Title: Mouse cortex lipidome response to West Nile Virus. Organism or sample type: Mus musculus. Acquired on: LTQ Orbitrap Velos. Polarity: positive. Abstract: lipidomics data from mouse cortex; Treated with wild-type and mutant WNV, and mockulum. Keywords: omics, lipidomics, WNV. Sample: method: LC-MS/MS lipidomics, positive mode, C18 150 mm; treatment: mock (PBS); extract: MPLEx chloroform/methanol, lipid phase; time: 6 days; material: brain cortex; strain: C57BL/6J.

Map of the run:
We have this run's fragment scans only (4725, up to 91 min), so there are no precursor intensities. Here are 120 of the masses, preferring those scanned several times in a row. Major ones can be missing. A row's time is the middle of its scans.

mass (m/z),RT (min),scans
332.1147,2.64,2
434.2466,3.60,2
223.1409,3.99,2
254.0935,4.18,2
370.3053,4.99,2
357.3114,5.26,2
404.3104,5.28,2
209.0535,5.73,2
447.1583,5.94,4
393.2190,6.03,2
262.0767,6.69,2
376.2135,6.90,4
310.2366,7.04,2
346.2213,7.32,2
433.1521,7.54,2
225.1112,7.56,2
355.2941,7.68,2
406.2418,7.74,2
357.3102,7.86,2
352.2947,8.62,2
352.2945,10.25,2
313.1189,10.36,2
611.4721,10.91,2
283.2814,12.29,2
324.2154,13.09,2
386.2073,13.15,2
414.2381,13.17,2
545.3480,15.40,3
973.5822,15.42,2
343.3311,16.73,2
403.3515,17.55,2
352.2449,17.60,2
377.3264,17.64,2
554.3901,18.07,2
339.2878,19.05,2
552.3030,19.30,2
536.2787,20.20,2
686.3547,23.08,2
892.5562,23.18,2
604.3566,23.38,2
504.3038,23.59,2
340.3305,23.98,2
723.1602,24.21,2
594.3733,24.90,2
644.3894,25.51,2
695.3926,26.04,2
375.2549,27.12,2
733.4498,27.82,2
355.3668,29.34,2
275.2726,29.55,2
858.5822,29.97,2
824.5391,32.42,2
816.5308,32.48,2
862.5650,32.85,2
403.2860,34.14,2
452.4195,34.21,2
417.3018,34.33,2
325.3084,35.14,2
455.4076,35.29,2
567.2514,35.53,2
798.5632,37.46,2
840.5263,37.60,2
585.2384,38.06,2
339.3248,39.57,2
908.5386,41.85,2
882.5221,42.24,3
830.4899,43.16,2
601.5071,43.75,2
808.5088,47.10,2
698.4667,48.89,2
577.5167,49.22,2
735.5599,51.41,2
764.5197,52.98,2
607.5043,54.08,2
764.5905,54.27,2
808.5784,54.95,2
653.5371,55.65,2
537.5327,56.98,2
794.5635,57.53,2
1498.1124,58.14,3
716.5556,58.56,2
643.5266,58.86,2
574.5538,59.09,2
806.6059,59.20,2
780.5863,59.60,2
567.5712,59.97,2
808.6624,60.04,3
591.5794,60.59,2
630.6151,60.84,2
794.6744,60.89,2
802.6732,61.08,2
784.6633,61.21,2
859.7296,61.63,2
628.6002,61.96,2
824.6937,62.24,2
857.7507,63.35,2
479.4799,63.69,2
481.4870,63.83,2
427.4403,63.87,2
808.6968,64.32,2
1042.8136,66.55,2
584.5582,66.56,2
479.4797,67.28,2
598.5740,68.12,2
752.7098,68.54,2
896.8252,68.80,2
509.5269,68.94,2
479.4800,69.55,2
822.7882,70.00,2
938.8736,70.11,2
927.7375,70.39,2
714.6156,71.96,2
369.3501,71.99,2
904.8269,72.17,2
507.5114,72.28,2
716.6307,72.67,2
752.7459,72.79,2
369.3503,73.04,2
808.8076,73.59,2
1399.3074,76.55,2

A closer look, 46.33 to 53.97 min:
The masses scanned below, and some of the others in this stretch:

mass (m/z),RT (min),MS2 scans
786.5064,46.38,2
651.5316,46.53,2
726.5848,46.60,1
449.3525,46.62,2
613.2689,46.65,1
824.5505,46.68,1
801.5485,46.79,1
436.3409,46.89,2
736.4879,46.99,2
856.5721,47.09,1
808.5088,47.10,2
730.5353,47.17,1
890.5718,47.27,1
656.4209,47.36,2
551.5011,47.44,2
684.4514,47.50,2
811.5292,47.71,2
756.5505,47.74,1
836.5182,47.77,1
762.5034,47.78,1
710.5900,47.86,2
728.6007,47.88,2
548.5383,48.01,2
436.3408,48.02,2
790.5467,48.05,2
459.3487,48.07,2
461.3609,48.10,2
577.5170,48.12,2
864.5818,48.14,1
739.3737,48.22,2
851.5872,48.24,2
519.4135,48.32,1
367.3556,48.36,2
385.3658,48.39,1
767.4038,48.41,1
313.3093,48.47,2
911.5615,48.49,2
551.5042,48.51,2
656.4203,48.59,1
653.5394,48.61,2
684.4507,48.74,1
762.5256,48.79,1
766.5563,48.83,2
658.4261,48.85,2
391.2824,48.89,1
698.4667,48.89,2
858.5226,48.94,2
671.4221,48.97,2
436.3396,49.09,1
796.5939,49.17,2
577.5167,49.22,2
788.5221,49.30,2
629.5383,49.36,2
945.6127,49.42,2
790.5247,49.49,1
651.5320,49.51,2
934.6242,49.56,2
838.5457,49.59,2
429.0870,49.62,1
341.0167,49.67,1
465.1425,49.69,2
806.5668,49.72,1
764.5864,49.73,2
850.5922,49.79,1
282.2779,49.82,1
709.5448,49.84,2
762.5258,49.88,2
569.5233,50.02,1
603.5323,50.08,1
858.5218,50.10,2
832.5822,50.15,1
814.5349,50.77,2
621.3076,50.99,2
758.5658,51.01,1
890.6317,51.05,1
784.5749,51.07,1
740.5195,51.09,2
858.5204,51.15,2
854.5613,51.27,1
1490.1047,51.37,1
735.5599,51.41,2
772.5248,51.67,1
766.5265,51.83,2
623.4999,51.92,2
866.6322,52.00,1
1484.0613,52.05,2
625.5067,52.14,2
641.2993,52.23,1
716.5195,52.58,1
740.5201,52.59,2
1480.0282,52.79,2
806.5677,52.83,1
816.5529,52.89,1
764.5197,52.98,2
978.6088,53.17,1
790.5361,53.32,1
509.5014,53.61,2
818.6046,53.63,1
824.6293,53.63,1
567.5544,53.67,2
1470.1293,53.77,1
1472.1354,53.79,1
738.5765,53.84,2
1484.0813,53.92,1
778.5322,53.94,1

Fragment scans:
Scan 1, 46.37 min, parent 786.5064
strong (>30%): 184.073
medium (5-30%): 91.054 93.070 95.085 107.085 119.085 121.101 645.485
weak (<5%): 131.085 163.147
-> Best ion formula, uncertain: C45H73NO8P+. This scan alone may not settle the call.
Annotated peaks:
- 184.073 = C5H15NO4P+
- 131.085 = C10H11+
- 121.101 = C9H13+
- 119.085 = C9H11+
- 107.085 = C8H11+
- 95.085 = C7H11+
- 93.070 = C7H9+
- 91.054 = C7H7+

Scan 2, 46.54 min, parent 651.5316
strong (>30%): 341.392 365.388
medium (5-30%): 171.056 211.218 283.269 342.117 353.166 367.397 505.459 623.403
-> Ion formula C43H71O4+; adduct and structure open. This scan alone may not settle the call. Some main peaks are unassigned, so the spectrum may be mixed.

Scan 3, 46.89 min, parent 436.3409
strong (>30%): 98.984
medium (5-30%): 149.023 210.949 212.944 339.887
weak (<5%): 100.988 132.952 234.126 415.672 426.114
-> Best ion formula, uncertain: C26H46NO4+. Some main peaks are unassigned, so the spectrum may be mixed.

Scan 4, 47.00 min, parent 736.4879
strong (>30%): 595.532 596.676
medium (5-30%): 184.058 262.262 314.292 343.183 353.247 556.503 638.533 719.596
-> Ion formula C41H71NO8P+; adduct and structure open. This scan alone may not settle the call.

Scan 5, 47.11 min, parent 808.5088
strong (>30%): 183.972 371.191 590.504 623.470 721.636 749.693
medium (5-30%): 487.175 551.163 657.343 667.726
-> Ion formula C44H75NO10P+; adduct and structure open. This scan alone may not settle the call.

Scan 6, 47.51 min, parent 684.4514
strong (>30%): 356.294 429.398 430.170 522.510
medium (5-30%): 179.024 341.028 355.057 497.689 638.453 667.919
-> Likely siloxane background ion. This scan alone may not settle the call.

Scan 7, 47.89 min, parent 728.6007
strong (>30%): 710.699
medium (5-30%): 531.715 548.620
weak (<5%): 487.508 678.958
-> Best ion formula, uncertain: C42H82NO8+. Another ion of the same compound would help confirm this. Some main peaks are unassigned, so the spectrum may be mixed.

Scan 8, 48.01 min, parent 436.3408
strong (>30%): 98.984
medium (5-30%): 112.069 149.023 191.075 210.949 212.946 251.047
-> Best ion formula, uncertain: C26H46NO4+. Some main peaks are unassigned, so the spectrum may be mixed.

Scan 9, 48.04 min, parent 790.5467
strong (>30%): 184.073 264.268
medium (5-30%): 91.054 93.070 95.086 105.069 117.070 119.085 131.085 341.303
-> Small ions: 131.085 C10H11+, 119.085 C9H11+, 117.070 C9H9+, 105.069 C8H9+, 95.086 C7H11+, 93.070 C7H9+, 91.054 C7H7+. Possible markers: 91.054 (benzyl or tropylium). Formula: undetermined. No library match.

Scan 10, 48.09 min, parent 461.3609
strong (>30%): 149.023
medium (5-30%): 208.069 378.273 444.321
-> Ion C29H49O4+, likely [M+H]+ of C29H48O4; structure open.
Structure candidates for C29H48O4 [M+H]+, most likely first:
- 16% 1-O-decyl 2-O-undecyl benzene-1,2-dicarboxylate, CCCCCCCCCCCOC(=O)c1ccccc1C(=O)OCCCCCCCCCC
- 11% CCCCCCCCCCCCCCOC(=O)c1ccccc1C(=O)OC(C(C)C)C(C)C
- 9% 2-O-heptan-2-yl 1-O-tetradecyl benzene-1,2-dicarboxylate, CCCCCCCCCCCCCCOC(=O)c1ccccc1C(=O)OC(C)CCCCC
- 5% CCCCCCCCCCCCCCOC(=O)c1ccccc1C(=O)OC(C)CCC(C)C
- 4% 1-O-octyl 2-O-tridecyl benzene-1,2-dicarboxylate, CCCCCCCCCCCCCOC(=O)c1ccccc1C(=O)OCCCCCCCC
- 55% something else
Annotated peaks:
- 149.023 = C8H5O3+

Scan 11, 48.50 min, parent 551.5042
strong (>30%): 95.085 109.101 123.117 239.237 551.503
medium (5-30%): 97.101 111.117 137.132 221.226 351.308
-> Ion formula C35H67O4+; adduct and structure open. Class: Glycerolipids.
Annotated peaks:
- 551.503 = C35H67O4+ precursor
- 239.237 = C16H31O+
- 221.226 = C16H29+
- 137.132 = C10H17+
- 123.117 = C9H15+
- 111.117 = C8H15+
- 109.101 = C8H13+
- 97.101 = C7H13+
- 95.085 = C7H11+

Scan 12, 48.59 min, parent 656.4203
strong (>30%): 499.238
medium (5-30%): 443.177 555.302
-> Formula candidates: C31H62NO13+ 0.33. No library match.

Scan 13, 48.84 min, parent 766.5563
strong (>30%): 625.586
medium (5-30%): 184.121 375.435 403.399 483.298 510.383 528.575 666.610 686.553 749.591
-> Best ion formula, uncertain: C40H81NO10P+. This scan alone may not settle the call.

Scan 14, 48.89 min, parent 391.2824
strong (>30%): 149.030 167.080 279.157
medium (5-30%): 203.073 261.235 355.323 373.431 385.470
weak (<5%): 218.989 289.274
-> Best ion formula, uncertain: C24H39O4+.

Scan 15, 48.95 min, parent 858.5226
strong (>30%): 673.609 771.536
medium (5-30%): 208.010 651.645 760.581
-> Ion formula C46H78NNaO10P+; adduct and structure open. This scan alone may not settle the call. Some main peaks are unassigned, so the spectrum may be mixed.

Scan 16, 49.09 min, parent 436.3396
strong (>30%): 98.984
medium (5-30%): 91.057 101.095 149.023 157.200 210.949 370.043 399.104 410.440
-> Best ion formula, uncertain: C26H46NO4+. Some main peaks are unassigned, so the spectrum may be mixed.

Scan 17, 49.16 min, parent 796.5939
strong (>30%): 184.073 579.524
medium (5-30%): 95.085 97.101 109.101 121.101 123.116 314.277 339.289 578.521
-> Small ions: 123.116 C9H15+, 121.101 C9H13+, 109.101 C8H13+, 97.101 C7H13+, 95.085 C7H11+. Formula: undetermined. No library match.

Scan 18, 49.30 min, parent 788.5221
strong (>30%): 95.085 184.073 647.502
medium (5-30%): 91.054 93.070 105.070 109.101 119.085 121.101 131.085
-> Ion formula C45H75NO8P+; adduct and structure open.
Annotated peaks:
- 647.502 = C43H67O4+
- 184.073 = C5H15NO4P+
- 131.085 = C10H11+
- 121.101 = C9H13+
- 119.085 = C9H11+
- 109.101 = C8H13+
- 105.070 = C8H9+
- 95.085 = C7H11+
- 93.070 = C7H9+
- 91.054 = C7H7+

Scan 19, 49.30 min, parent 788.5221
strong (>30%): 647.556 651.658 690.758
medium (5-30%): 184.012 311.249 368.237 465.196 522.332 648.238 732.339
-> Ion formula C45H75NO8P+; adduct and structure open. This scan alone may not settle the call.
Annotated peaks:
- 522.332 = C29H49NO5P+
- 368.237 = C27H30N+

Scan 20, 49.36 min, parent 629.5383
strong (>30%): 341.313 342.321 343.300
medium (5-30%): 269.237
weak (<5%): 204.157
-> Best ion formula, uncertain: C41H71O4+. What was isolated is the M+2 isotope of that ion.

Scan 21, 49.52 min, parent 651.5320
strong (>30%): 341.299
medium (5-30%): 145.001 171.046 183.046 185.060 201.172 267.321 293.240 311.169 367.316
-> Ion formula C43H71O4+; adduct and structure open. This scan alone may not settle the call. Some main peaks are unassigned, so the spectrum may be mixed.

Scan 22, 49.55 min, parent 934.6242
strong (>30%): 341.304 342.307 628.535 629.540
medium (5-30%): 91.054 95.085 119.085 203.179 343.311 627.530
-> Small ions: 119.085 C9H11+, 95.085 C7H11+, 91.054 C7H7+. Formula: undetermined. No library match.

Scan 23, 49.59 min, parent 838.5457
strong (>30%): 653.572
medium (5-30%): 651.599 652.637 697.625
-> Best ion formula, uncertain: C46H79NO10P+. What was isolated is the M+2 isotope of that ion.

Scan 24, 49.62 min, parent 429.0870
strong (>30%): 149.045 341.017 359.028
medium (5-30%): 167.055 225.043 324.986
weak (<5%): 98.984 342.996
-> Likely siloxane background ion.

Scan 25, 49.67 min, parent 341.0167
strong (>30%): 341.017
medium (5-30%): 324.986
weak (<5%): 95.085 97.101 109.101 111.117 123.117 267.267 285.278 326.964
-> Small ions: 123.117 C9H15+, 109.101 C8H13+, 97.101 C7H13+, 95.085 C7H11+. Formula candidates: C10H15O9P2+ 0.36. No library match.

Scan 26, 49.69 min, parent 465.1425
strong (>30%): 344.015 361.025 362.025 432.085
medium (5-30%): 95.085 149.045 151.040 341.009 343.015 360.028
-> Small ions: 95.085 C7H11+. Formula: undetermined. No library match.

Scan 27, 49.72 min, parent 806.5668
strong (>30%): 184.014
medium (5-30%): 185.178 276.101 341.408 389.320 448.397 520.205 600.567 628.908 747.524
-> Best ion formula, uncertain: C46H81NO8P+. This scan alone may not settle the call.

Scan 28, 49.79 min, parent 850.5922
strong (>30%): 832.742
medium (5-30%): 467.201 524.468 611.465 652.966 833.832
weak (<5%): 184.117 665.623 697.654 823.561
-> Best ion formula, uncertain: C48H85NO9P+. This scan alone may not settle the call. Some main peaks are unassigned, so the spectrum may be mixed.

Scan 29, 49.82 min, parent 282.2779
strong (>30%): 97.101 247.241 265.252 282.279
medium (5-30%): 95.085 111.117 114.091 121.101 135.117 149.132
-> A weak lead: FA 18:1 amide, C18H35NO, [M+H]+.
Annotated peaks:
- 282.279 = C18H36NO+ precursor
- 265.252 = C18H33O+ loss of NH3
- 247.241 = C18H31+ loss of H2O + NH3
- 149.132 = C11H17+
- 135.117 = C10H15+
- 121.101 = C9H13+
- 114.091 = C6H12NO+
- 111.117 = C8H15+
- 97.101 = C7H13+
- 95.085 = C7H11+

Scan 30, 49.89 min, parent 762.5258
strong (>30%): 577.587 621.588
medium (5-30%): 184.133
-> Ion formula C40H77NO10P+; adduct and structure open. This scan alone may not settle the call.

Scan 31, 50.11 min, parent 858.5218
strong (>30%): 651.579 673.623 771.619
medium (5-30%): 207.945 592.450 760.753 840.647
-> Ion formula C46H78NNaO10P+; adduct and structure open. This scan alone may not settle the call. Some main peaks are unassigned, so the spectrum may be mixed.

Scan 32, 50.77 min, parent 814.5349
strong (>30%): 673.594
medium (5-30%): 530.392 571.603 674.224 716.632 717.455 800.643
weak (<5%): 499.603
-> Best ion formula, uncertain: C47H77NO8P+. Some main peaks are unassigned, so the spectrum may be mixed.

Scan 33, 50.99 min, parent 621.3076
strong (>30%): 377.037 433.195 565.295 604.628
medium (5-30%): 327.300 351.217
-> Ion formula C33H51O7P2+; adduct and structure open. This scan alone may not settle the call.

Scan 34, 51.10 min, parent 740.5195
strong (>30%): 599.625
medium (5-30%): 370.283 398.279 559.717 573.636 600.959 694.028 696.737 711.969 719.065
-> Best ion formula, uncertain: C41H75NO8P+.

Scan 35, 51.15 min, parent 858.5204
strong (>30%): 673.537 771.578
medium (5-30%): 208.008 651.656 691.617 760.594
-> Ion formula C46H78NNaO10P+; adduct and structure open. This scan alone may not settle the call.

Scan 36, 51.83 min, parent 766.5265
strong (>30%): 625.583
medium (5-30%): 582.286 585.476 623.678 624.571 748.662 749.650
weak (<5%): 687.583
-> Ion formula C43H75NO8P+; adduct and structure open. What was isolated is the M+2 isotope of that ion.

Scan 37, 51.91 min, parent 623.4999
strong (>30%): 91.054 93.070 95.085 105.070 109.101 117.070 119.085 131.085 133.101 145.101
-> Ion formula C41H67O4+; adduct and structure open.
Annotated peaks:
- 145.101 = C11H13+
- 133.101 = C10H13+
- 131.085 = C10H11+
- 119.085 = C9H11+
- 117.070 = C9H9+
- 109.101 = C8H13+
- 105.070 = C8H9+
- 95.085 = C7H11+
- 93.070 = C7H9+
- 91.054 = C7H7+

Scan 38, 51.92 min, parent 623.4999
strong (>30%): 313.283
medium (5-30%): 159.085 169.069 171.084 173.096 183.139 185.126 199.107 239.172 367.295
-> Ion formula C41H67O4+; adduct and structure open. This scan alone may not settle the call. Some main peaks are unassigned, so the spectrum may be mixed.

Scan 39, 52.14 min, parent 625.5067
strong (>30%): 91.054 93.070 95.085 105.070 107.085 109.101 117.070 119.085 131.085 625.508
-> Small ions: 131.085 C10H11+, 119.085 C9H11+, 117.070 C9H9+, 109.101 C8H13+, 107.085 C8H11+, 105.070 C8H9+, 95.085 C7H11+, 93.070 C7H9+, 91.054 C7H7+. Possible markers: 91.054 (benzyl or tropylium). Formula: undetermined. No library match.

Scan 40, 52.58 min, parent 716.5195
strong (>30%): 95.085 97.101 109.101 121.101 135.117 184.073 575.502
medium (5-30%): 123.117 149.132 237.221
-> Ion formula C39H75NO8P+; adduct and structure open.
Annotated peaks:
- 575.502 = C37H67O4+
- 237.221 = C16H29O+
- 184.073 = C5H15NO4P+
- 149.132 = C11H17+
- 135.117 = C10H15+
- 123.117 = C9H15+
- 121.101 = C9H13+
- 109.101 = C8H13+
- 97.101 = C7H13+
- 95.085 = C7H11+

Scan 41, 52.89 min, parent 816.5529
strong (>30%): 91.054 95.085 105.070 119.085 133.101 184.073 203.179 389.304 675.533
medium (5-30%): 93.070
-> Ion formula C47H79NO8P+; adduct and structure open. Class: Glycerophospholipids.
Annotated peaks:
- 675.533 = C45H71O4+
- 389.304 = C25H41O3+
- 203.179 = C15H23+
- 184.073 = C5H15NO4P+
- 133.101 = C10H13+
- 119.085 = C9H11+
- 105.070 = C8H9+
- 95.085 = C7H11+
- 93.070 = C7H9+
- 91.054 = C7H7+

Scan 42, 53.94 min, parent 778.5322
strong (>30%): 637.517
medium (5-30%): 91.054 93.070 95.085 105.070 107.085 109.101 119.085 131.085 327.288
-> Ion formula C44H77NO8P+; adduct and structure open.
Annotated peaks:
- 637.517 = C42H69O4+
- 327.288 = C20H39O3+
- 131.085 = C10H11+
- 119.085 = C9H11+
- 109.101 = C8H13+
- 107.085 = C8H11+
- 105.070 = C8H9+
- 95.085 = C7H11+
- 93.070 = C7H9+
- 91.054 = C7H7+

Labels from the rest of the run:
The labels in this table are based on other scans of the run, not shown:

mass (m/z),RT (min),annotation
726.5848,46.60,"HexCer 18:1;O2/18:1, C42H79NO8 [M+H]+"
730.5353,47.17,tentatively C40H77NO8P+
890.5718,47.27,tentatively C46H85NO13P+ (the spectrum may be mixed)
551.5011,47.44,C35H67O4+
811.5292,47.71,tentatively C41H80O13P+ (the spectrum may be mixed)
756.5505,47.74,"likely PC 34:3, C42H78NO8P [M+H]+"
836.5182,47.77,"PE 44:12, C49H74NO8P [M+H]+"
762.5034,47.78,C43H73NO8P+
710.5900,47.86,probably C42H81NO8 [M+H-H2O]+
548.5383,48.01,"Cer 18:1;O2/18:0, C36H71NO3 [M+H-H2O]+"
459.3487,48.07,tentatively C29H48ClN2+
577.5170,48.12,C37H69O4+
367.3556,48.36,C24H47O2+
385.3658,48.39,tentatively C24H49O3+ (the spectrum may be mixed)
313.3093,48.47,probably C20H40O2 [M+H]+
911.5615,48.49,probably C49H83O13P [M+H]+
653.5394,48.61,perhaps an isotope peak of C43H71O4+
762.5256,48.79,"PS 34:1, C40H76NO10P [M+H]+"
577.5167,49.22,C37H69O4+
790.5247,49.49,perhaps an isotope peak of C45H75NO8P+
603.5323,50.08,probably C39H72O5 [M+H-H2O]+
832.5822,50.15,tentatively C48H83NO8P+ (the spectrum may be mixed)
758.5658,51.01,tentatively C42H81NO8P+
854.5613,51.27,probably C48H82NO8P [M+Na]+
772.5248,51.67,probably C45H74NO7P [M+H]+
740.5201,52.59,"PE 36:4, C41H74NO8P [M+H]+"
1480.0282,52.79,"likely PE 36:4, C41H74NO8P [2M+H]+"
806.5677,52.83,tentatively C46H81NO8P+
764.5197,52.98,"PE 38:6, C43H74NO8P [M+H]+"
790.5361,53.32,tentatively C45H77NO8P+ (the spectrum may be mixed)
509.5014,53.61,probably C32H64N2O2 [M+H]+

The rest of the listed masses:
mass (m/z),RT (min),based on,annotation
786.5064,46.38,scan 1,tentatively C45H73NO8P+
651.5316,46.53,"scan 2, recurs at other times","probably C43H71O4+ (the spectrum may be mixed) (perhaps background, or a peak's tail)"
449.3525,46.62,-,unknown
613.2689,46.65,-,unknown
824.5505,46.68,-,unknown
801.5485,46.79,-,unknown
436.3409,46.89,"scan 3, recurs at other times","tentatively C26H46NO4+ (the spectrum may be mixed) (perhaps background, or a peak's tail)"
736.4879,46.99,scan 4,probably C41H71NO8P+
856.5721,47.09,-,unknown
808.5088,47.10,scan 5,probably C44H75NO10P+
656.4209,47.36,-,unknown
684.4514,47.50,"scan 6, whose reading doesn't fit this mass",unknown
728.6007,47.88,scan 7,tentatively C42H82NO8+ (the spectrum may be mixed)
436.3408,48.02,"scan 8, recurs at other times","tentatively C26H46NO4+ (the spectrum may be mixed) (perhaps background, or a peak's tail)"
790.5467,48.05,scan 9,unknown
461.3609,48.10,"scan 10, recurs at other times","probably C29H48O4 [M+H]+ (perhaps background, or a peak's tail)"
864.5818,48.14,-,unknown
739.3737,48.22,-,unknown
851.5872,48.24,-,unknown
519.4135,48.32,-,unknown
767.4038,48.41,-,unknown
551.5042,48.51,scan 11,C35H67O4+
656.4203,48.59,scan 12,unknown
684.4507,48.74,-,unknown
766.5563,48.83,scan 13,tentatively C40H81NO10P+
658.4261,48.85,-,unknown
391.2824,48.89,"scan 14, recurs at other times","tentatively C24H39O4+ (perhaps background, or a peak's tail)"
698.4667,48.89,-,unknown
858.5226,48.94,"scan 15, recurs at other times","probably C46H78NNaO10P+ (the spectrum may be mixed) (perhaps background, or a peak's tail)"
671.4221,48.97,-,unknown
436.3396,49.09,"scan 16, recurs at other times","tentatively C26H46NO4+ (the spectrum may be mixed) (perhaps background, or a peak's tail)"
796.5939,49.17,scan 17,unknown
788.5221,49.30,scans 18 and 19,C45H75NO8P+
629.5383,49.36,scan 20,perhaps an isotope peak of C41H71O4+
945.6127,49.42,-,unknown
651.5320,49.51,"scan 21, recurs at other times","probably C43H71O4+ (the spectrum may be mixed) (perhaps background, or a peak's tail)"
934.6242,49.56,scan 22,unknown
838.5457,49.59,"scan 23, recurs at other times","perhaps an isotope peak of C46H79NO10P+ (perhaps background, or a peak's tail)"
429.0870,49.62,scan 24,probably a siloxane background ion
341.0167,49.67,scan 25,unknown
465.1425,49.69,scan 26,unknown
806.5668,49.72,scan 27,tentatively C46H81NO8P+
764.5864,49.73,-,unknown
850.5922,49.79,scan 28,tentatively C48H85NO9P+ (the spectrum may be mixed)
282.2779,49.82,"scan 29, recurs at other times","tentatively FA 18:1 amide, C18H35NO [M+H]+, usually a lab contaminant (perhaps background, or a peak's tail)"
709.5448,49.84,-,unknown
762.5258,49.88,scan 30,probably C40H77NO10P+
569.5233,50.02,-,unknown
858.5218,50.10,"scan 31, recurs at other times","probably C46H78NNaO10P+ (the spectrum may be mixed) (perhaps background, or a peak's tail)"
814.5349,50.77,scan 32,tentatively C47H77NO8P+ (the spectrum may be mixed)
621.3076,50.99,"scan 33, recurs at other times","probably C33H51O7P2+ (perhaps background, or a peak's tail)"
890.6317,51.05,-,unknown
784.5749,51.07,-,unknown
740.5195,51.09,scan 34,tentatively C41H75NO8P+
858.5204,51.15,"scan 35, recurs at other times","probably C46H78NNaO10P+ (perhaps background, or a peak's tail)"
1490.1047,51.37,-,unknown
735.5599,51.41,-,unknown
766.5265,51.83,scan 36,perhaps an isotope peak of C43H75NO8P+
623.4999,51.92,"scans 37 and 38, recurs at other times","C41H67O4+ (perhaps background, or a peak's tail)"
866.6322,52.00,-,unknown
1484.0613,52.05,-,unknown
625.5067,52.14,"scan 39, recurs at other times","unknown (perhaps background, or a peak's tail)"
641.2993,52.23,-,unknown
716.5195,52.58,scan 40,C39H75NO8P+
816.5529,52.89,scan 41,C47H79NO8P+
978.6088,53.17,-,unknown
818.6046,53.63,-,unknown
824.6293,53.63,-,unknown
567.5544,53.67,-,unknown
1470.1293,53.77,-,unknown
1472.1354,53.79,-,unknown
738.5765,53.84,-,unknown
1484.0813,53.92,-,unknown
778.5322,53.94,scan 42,C44H77NO8P+